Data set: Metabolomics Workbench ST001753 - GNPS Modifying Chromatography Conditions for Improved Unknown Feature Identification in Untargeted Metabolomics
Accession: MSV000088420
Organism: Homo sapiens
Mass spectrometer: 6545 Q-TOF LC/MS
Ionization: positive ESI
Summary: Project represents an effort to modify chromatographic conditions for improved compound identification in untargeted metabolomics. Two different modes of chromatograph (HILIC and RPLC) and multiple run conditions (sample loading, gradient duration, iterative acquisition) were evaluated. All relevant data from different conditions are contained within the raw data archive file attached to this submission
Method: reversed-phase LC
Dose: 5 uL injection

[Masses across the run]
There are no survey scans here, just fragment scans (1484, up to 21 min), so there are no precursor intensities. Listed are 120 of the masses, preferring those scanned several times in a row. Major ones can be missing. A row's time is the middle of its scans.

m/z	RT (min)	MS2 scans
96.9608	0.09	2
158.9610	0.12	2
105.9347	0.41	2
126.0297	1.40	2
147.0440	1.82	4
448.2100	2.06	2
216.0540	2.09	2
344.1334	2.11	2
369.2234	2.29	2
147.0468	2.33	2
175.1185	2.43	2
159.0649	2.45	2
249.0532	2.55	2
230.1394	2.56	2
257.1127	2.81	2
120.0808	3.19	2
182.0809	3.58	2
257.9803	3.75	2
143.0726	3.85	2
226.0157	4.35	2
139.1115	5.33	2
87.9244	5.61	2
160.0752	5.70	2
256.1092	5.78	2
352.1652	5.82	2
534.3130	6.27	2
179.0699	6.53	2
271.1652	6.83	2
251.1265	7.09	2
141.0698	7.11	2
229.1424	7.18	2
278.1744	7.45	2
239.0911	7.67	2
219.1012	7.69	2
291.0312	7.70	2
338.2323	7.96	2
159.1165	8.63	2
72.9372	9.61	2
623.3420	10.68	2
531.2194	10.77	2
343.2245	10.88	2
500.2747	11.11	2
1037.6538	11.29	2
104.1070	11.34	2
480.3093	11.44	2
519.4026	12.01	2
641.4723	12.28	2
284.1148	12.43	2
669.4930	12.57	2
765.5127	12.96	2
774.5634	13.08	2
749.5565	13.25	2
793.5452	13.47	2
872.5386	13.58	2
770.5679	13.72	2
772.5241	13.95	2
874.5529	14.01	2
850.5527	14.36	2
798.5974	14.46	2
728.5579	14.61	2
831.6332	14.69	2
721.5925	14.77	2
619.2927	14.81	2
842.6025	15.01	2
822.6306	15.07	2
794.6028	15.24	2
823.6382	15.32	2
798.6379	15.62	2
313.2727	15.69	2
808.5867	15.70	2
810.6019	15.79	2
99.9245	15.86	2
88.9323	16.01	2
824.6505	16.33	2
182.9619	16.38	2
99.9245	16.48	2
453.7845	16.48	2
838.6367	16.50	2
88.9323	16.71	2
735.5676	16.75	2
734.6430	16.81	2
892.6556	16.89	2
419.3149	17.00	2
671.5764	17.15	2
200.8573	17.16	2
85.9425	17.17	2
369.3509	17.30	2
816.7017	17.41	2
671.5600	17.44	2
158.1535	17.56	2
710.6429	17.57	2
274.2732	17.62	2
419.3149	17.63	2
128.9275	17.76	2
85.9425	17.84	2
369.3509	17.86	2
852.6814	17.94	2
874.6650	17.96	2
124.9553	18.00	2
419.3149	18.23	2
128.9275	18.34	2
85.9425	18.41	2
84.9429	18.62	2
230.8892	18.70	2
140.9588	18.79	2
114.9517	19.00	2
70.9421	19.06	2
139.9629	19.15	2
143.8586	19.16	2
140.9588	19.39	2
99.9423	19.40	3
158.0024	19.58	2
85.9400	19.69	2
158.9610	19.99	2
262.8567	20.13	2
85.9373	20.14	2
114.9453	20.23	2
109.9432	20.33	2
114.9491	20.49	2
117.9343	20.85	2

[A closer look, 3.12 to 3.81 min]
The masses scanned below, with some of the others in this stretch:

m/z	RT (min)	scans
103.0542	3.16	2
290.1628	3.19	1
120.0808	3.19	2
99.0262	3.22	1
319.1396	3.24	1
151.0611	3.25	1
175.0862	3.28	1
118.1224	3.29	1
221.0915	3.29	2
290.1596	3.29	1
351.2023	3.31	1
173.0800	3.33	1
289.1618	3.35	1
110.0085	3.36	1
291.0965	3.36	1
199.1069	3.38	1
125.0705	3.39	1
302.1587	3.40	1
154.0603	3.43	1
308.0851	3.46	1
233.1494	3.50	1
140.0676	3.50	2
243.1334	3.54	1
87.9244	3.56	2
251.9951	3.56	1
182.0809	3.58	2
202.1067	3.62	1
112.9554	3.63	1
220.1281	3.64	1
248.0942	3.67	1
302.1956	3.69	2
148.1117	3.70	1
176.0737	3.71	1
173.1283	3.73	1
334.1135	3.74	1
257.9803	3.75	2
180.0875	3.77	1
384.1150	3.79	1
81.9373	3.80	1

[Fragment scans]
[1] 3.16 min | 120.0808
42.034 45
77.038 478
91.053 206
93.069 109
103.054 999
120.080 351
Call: Composition C8H10N+; not identified further. (p = 1.00).
Fragment ions:
  42.034 = C2H4N+ loss of C6H6
  77.038 = C6H5+ loss of C2H5N
  91.053 = C7H7+ loss of CH3N
  93.069 = C7H9+ loss of HCN
  103.054 = C8H7+ loss of NH3
  120.080 = C8H10N+ (precursor)

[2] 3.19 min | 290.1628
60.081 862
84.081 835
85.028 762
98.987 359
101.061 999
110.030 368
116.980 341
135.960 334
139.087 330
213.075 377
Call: Fragments with one fitting formula: 139.087 C7H11N2O+, 85.028 C4H5O2+, 84.081 C5H10N+, 60.081 C3H10N+. Possible markers: 85.028 (the acylcarnitine marker), 84.081 (lysine or pipecolate immonium).

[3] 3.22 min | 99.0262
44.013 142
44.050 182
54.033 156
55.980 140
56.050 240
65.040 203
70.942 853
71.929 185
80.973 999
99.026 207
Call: Tentative composition C5H7S+. May be an in-source fragment. Some main peaks are unassigned, so the spectrum may be mixed.

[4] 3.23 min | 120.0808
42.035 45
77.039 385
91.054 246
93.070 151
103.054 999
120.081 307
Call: Composition C8H10N+; not identified further. (p = 1.00).
Fragment ions:
  42.035 = C2H4N+ loss of C6H6
  77.039 = C6H5+ loss of C2H5N
  91.054 = C7H7+ loss of CH3N
  93.070 = C7H9+ loss of HCN
  103.054 = C8H7+ loss of NH3
  120.081 = C8H10N+ (precursor)

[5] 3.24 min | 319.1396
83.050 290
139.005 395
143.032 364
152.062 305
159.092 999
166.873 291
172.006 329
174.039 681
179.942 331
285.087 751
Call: Fragments with one fitting formula: 159.092 C10H11N2+. Possible markers: 159.092 (tryptophan immonium).

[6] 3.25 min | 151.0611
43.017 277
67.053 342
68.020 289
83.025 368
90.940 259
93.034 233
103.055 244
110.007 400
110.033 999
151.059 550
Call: Unassigned.

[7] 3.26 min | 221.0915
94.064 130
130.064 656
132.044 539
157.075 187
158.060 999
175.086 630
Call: Tentatively Oxindolylalanine, NC(CC1C(=O)Nc2ccccc21)C(=O)O (C11H12N2O3, [M+H]+). (p = 0.62).
Structure candidates for C11H12N2O3 [M+H]+, most likely first:
  Oxindolylalanine, NC(CC1C(=O)Nc2ccccc21)C(=O)O 0.62
  O=C(O)C1CC2c3ccccc3NOC2N1 0.04
  2-(3-amino-2-oxo-3,4-dihydro-1H-quinolin-4-yl)acetic acid, NC1C(=O)Nc2ccccc2C1CC(=O)O 0.04
  O=C(O)C1CC2(O)c3ccccc3NC2N1 0.03
  something else 0.27
Fragment ions:
  130.064 = C9H8N+ loss of C2H5NO3
  132.044 = C8H6NO+ loss of C3H7NO2
  157.075 = C10H9N2+ loss of CH2O2 + H2O
  158.060 = C10H8NO+ loss of CH5NO2
  175.086 = C10H11N2O+ loss of CH2O2

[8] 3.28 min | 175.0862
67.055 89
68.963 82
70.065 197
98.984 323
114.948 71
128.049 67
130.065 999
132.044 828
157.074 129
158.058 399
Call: Composition C10H11N2O+; not identified further. May be an in-source fragment. (p = 0.98).
Fragment ions:
  67.055 = C5H7+ loss of C5H4N2O
  70.065 = C4H8N+ loss of C6H3NO
  128.049 = C9H6N+ loss of CH5NO
  130.065 = C9H8N+ loss of CH3NO
  132.044 = C8H6NO+ loss of C2H5N

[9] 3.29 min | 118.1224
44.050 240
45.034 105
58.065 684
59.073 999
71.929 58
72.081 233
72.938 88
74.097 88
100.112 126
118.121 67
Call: Composition C6H16NO+; not identified further. (p = 1.00). Class: Organonitrogen compounds.
Fragment ions:
  44.050 = C2H6N+ loss of C4H10O
  45.034 = C2H5O+ loss of C4H11N
  58.065 = C3H8N+ loss of C3H8O
  72.081 = C4H10N+ loss of C2H6O
  74.097 = C4H12N+ loss of C2H4O
  100.112 = C6H14N+ loss of H2O
  118.121 = C6H16NO+ (precursor)

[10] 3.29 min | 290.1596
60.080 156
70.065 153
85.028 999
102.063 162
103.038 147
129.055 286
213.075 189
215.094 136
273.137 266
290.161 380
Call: [M+H]+ of CAR 6:1;O2, C13H23NO6 (rule-based lipid annotation).
Fragment ions:
  60.080 = C3H10N+
  70.065 = C4H8N+
  85.028 = C4H5O2+
  103.038 = C4H7O3+ loss of C9H17NO3
  129.055 = C6H9O3+ loss of C7H15NO3
  213.075 = C10H13O5+
  290.161 = C13H24NO6+ (precursor)

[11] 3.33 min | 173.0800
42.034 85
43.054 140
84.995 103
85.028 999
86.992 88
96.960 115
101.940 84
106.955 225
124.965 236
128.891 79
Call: Fragments with one fitting formula: 85.028 C4H5O2+, 43.054 C3H7+, 42.034 C2H4N+.

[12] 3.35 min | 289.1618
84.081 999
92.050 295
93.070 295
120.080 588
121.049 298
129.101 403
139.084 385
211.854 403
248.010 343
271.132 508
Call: Fragments with one fitting formula: 120.080 C8H10N+, 93.070 C7H9+, 84.081 C5H10N+. Possible markers: 120.080 (phenylalanine immonium), 84.081 (lysine or pipecolate immonium).

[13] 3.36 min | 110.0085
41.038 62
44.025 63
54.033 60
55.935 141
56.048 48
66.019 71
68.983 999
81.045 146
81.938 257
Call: Likely inorganic or metal-containing ion. (p = 0.80)

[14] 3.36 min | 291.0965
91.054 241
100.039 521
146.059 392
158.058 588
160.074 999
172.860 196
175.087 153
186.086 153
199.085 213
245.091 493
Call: Losses from the precursor: CH2O2 to 245.091. Fragments with one fitting formula: 100.039 C4H6NO2+, 91.054 C7H7+. Possible markers: 91.054 (benzyl or tropylium).

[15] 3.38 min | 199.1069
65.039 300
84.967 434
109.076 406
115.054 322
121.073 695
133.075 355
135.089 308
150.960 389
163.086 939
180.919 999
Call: Losses from the precursor: 2 H2O to 163.086. Fragments with one fitting formula: 109.076 C6H9N2+, 65.039 C5H5+.

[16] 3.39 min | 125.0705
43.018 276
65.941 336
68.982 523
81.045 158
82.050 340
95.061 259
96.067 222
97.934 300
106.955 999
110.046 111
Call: Tentative composition C6H9N2O+. This ion alone may not settle the call. Some main peaks are unassigned, so the spectrum may be mixed.

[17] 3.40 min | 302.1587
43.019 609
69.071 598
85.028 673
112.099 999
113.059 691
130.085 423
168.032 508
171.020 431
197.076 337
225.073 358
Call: acylcarnitine; CAR 7:2;O2; C14H23NO6; [M+H]+.
Fragment ions:
  85.028 = C4H5O2+
  113.059 = C6H9O2+ loss of C8H15NO4

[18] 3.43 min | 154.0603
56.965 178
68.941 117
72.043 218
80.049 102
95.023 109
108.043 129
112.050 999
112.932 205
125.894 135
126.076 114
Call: Tentative composition C6H8N3O2+. This spectrum alone may not be enough to confirm it. (p = 0.84).
Structure candidates for C6H7N3O2 [M+H]+, most likely first:
  N-(2-oxo-1H-pyrimidin-6-yl)acetamide, CC(=O)Nc1ccnc(=O)[nH]1 0.35
  something else 0.65
Fragment ions:
  72.043 = C3H6NO+ loss of C3H2N2O
  80.049 = C5H6N+ loss of CH2N2O2
  95.023 = C4H3N2O+ loss of C2H5NO
  112.050 = C4H6N3O+ loss of C2H2O

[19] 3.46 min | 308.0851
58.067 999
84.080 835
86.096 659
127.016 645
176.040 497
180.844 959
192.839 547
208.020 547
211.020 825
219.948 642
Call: Fragments with one fitting formula: 86.096 C5H12N+, 84.080 C5H10N+. Possible markers: 86.096 (leucine or isoleucine immonium), 84.080 (lysine or pipecolate immonium).

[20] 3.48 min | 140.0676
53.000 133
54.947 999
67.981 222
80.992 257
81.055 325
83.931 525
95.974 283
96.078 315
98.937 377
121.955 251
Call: Likely inorganic or metal-containing ion. This scan alone may not settle the call. (p = 0.78)

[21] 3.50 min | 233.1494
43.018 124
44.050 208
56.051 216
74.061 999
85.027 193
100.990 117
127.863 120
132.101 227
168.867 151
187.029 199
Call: Composition C10H21N2O4+; not identified further. (p = 0.96). Class: Carboxylic acids and derivatives.
Fragment ions:
  43.018 = C2H3O+ loss of C8H18N2O3
  74.061 = C3H8NO+ loss of C7H13NO3
  85.027 = C4H5O2+ loss of C6H16N2O2
  132.101 = C6H14NO2+ loss of C4H7NO2

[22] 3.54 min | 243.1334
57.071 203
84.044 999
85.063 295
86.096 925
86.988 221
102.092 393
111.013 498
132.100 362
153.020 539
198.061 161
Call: Likely formula C11H18N2O4 ([M+H]+, ion C11H19N2O4+). Some main peaks are unassigned, so the spectrum may be mixed.

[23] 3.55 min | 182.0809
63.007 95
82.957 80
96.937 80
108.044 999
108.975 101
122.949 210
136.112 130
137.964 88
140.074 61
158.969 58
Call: Likely formula C9H11NO3 ([M+H]+, ion C9H12NO3+). (p = 0.95).
Fragment ions:
  63.007 = CH3O3+ loss of C8H9N
  108.044 = C6H6NO+ loss of C3H6O2

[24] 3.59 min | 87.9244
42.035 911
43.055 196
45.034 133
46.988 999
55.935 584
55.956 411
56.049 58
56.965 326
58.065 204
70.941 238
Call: Likely inorganic or metal-containing ion. (p = 0.80)

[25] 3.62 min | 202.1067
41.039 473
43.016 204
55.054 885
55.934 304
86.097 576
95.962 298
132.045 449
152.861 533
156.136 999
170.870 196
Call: Tentative composition C9H16NO4+. This ion alone may not settle the call.

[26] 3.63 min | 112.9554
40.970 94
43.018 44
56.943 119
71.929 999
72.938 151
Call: Likely inorganic or metal-containing ion. (p = 0.80)

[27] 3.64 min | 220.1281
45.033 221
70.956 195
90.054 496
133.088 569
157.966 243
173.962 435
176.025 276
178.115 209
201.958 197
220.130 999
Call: Fragments with one fitting formula: 90.054 C3H8NO2+, 45.033 C2H5O+.

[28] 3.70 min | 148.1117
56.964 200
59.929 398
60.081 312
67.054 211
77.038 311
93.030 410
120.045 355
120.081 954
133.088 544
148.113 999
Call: Likely formula C10H13N ([M+H]+, ion C10H14N+). (p = 0.91).
Structure candidates for C10H13N [M+H]+, most likely first:
  Actinidine, Cc1cncc2c1CCC2C 0.28
  N-methyl-1,2,3,4-tetrahydroquinoline, CN1CCCc2ccccc21 0.21
  Isoquinoline, 5,6,7,8-tetrahydro-3-methyl-, Cc1cc2c(cn1)CCCC2 0.08
  something else 0.43
Fragment ions:
  60.081 = C3H10N+ loss of C7H4
  67.054 = C5H7+ loss of C5H7N
  77.038 = C6H5+ loss of C4H9N
  120.081 = C8H10N+ loss of C2H4
  148.113 = C10H14N+ (precursor)

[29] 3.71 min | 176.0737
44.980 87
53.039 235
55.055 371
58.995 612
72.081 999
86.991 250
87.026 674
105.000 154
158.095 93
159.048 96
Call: Likely formula C7H13NO2S ([M+H]+, ion C7H14NO2S+). (p = 0.98). Class: Carboxylic acids and derivatives.
Fragment ions:
  44.980 = CHS+ loss of C6H13NO2
  53.039 = C4H5+ loss of C3H9NO2S
  55.055 = C4H7+ loss of C3H7NO2S
  58.995 = C2H3S+ loss of C5H11NO2
  72.081 = C4H10N+ loss of C3H4O2S
  86.991 = C3H3OS+ loss of C4H11NO
  87.026 = C4H7S+ loss of C3H7NO2
  105.000 = C3H5O2S+ loss of C4H9N
  159.048 = C7H11O2S+ loss of NH3

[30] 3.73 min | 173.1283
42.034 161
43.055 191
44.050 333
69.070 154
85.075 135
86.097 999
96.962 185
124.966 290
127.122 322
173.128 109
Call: Likely formula C8H16N2O2 ([M+H]+, ion C8H17N2O2+). (p = 0.94). Class: Carboxylic acids and derivatives.
Fragment ions:
  42.034 = C2H4N+ loss of C6H13NO2
  43.055 = C3H7+ loss of C5H10N2O2
  44.050 = C2H6N+ loss of C6H11NO2
  69.070 = C5H9+ loss of C3H8N2O2
  85.075 = C4H9N2+ loss of C4H8O2
  86.097 = C5H12N+ loss of C3H5NO2
  127.122 = C7H15N2+ loss of CH2O2
  173.128 = C8H17N2O2+ (precursor)

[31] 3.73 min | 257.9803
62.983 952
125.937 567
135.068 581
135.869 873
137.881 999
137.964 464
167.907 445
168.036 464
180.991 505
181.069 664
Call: Losses from the precursor: C5H8O4 to 125.937.

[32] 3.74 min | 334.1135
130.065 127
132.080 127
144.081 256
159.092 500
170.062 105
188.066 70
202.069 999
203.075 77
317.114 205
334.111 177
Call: Fragments with one fitting formula: 132.080 C9H10N+, 130.065 C9H8N+.

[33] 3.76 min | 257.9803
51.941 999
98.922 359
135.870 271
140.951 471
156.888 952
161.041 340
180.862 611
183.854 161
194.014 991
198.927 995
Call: Likely inorganic or metal-containing ion. (p = 0.65)

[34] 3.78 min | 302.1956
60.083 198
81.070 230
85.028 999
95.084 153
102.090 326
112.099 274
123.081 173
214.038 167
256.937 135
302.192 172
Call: [M+H]+ of CAR 8:1;O, C15H27NO5 (rule-based lipid annotation).
Fragment ions:
  81.070 = C6H9+
  85.028 = C4H5O2+
  123.081 = C8H11O+ loss of C7H17NO4
  302.192 = C15H28NO5+ (precursor)

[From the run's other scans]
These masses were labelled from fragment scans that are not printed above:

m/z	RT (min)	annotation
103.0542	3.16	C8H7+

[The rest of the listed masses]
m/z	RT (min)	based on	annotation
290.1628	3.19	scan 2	unlabelled
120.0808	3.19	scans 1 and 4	C8H10N+
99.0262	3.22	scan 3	tentatively C5H7S+ (the spectrum may be mixed)
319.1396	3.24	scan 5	unlabelled
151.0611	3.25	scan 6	unlabelled
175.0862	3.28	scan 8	probably C10H11N2O+
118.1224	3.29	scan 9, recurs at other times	C6H16NO+ (perhaps background, or a peak's tail)
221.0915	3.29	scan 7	tentatively Oxindolylalanine, C11H12N2O3 [M+H]+
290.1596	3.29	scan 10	CAR 6:1;O2, C13H23NO6 [M+H]+
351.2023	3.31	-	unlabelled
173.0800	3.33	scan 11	unlabelled
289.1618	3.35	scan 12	unlabelled
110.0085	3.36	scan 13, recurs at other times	probably an inorganic or metal-containing ion (perhaps background, or a peak's tail)
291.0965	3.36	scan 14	unlabelled
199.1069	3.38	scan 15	unlabelled
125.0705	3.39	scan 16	tentatively C6H9N2O+ (the spectrum may be mixed)
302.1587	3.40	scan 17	CAR 7:2;O2, C14H23NO6 [M+H]+
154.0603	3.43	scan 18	tentatively C6H8N3O2+
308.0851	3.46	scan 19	unlabelled
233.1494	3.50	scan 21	C10H21N2O4+
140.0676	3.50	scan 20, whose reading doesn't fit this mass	unlabelled
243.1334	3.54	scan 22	probably C11H18N2O4 [M+H]+ (the spectrum may be mixed)
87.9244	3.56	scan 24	probably an inorganic or metal-containing ion
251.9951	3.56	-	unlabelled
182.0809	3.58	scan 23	probably C9H11NO3 [M+H]+
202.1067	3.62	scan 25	tentatively C9H16NO4+
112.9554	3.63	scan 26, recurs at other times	probably an inorganic or metal-containing ion (perhaps background, or a peak's tail)
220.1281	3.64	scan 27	unlabelled
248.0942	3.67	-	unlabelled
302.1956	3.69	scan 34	CAR 8:1;O, C15H27NO5 [M+H]+
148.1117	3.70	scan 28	probably C10H13N [M+H]+
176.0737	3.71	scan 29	probably C7H13NO2S [M+H]+
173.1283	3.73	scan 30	probably C8H16N2O2 [M+H]+
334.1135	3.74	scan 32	unlabelled
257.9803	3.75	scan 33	probably an inorganic or metal-containing ion
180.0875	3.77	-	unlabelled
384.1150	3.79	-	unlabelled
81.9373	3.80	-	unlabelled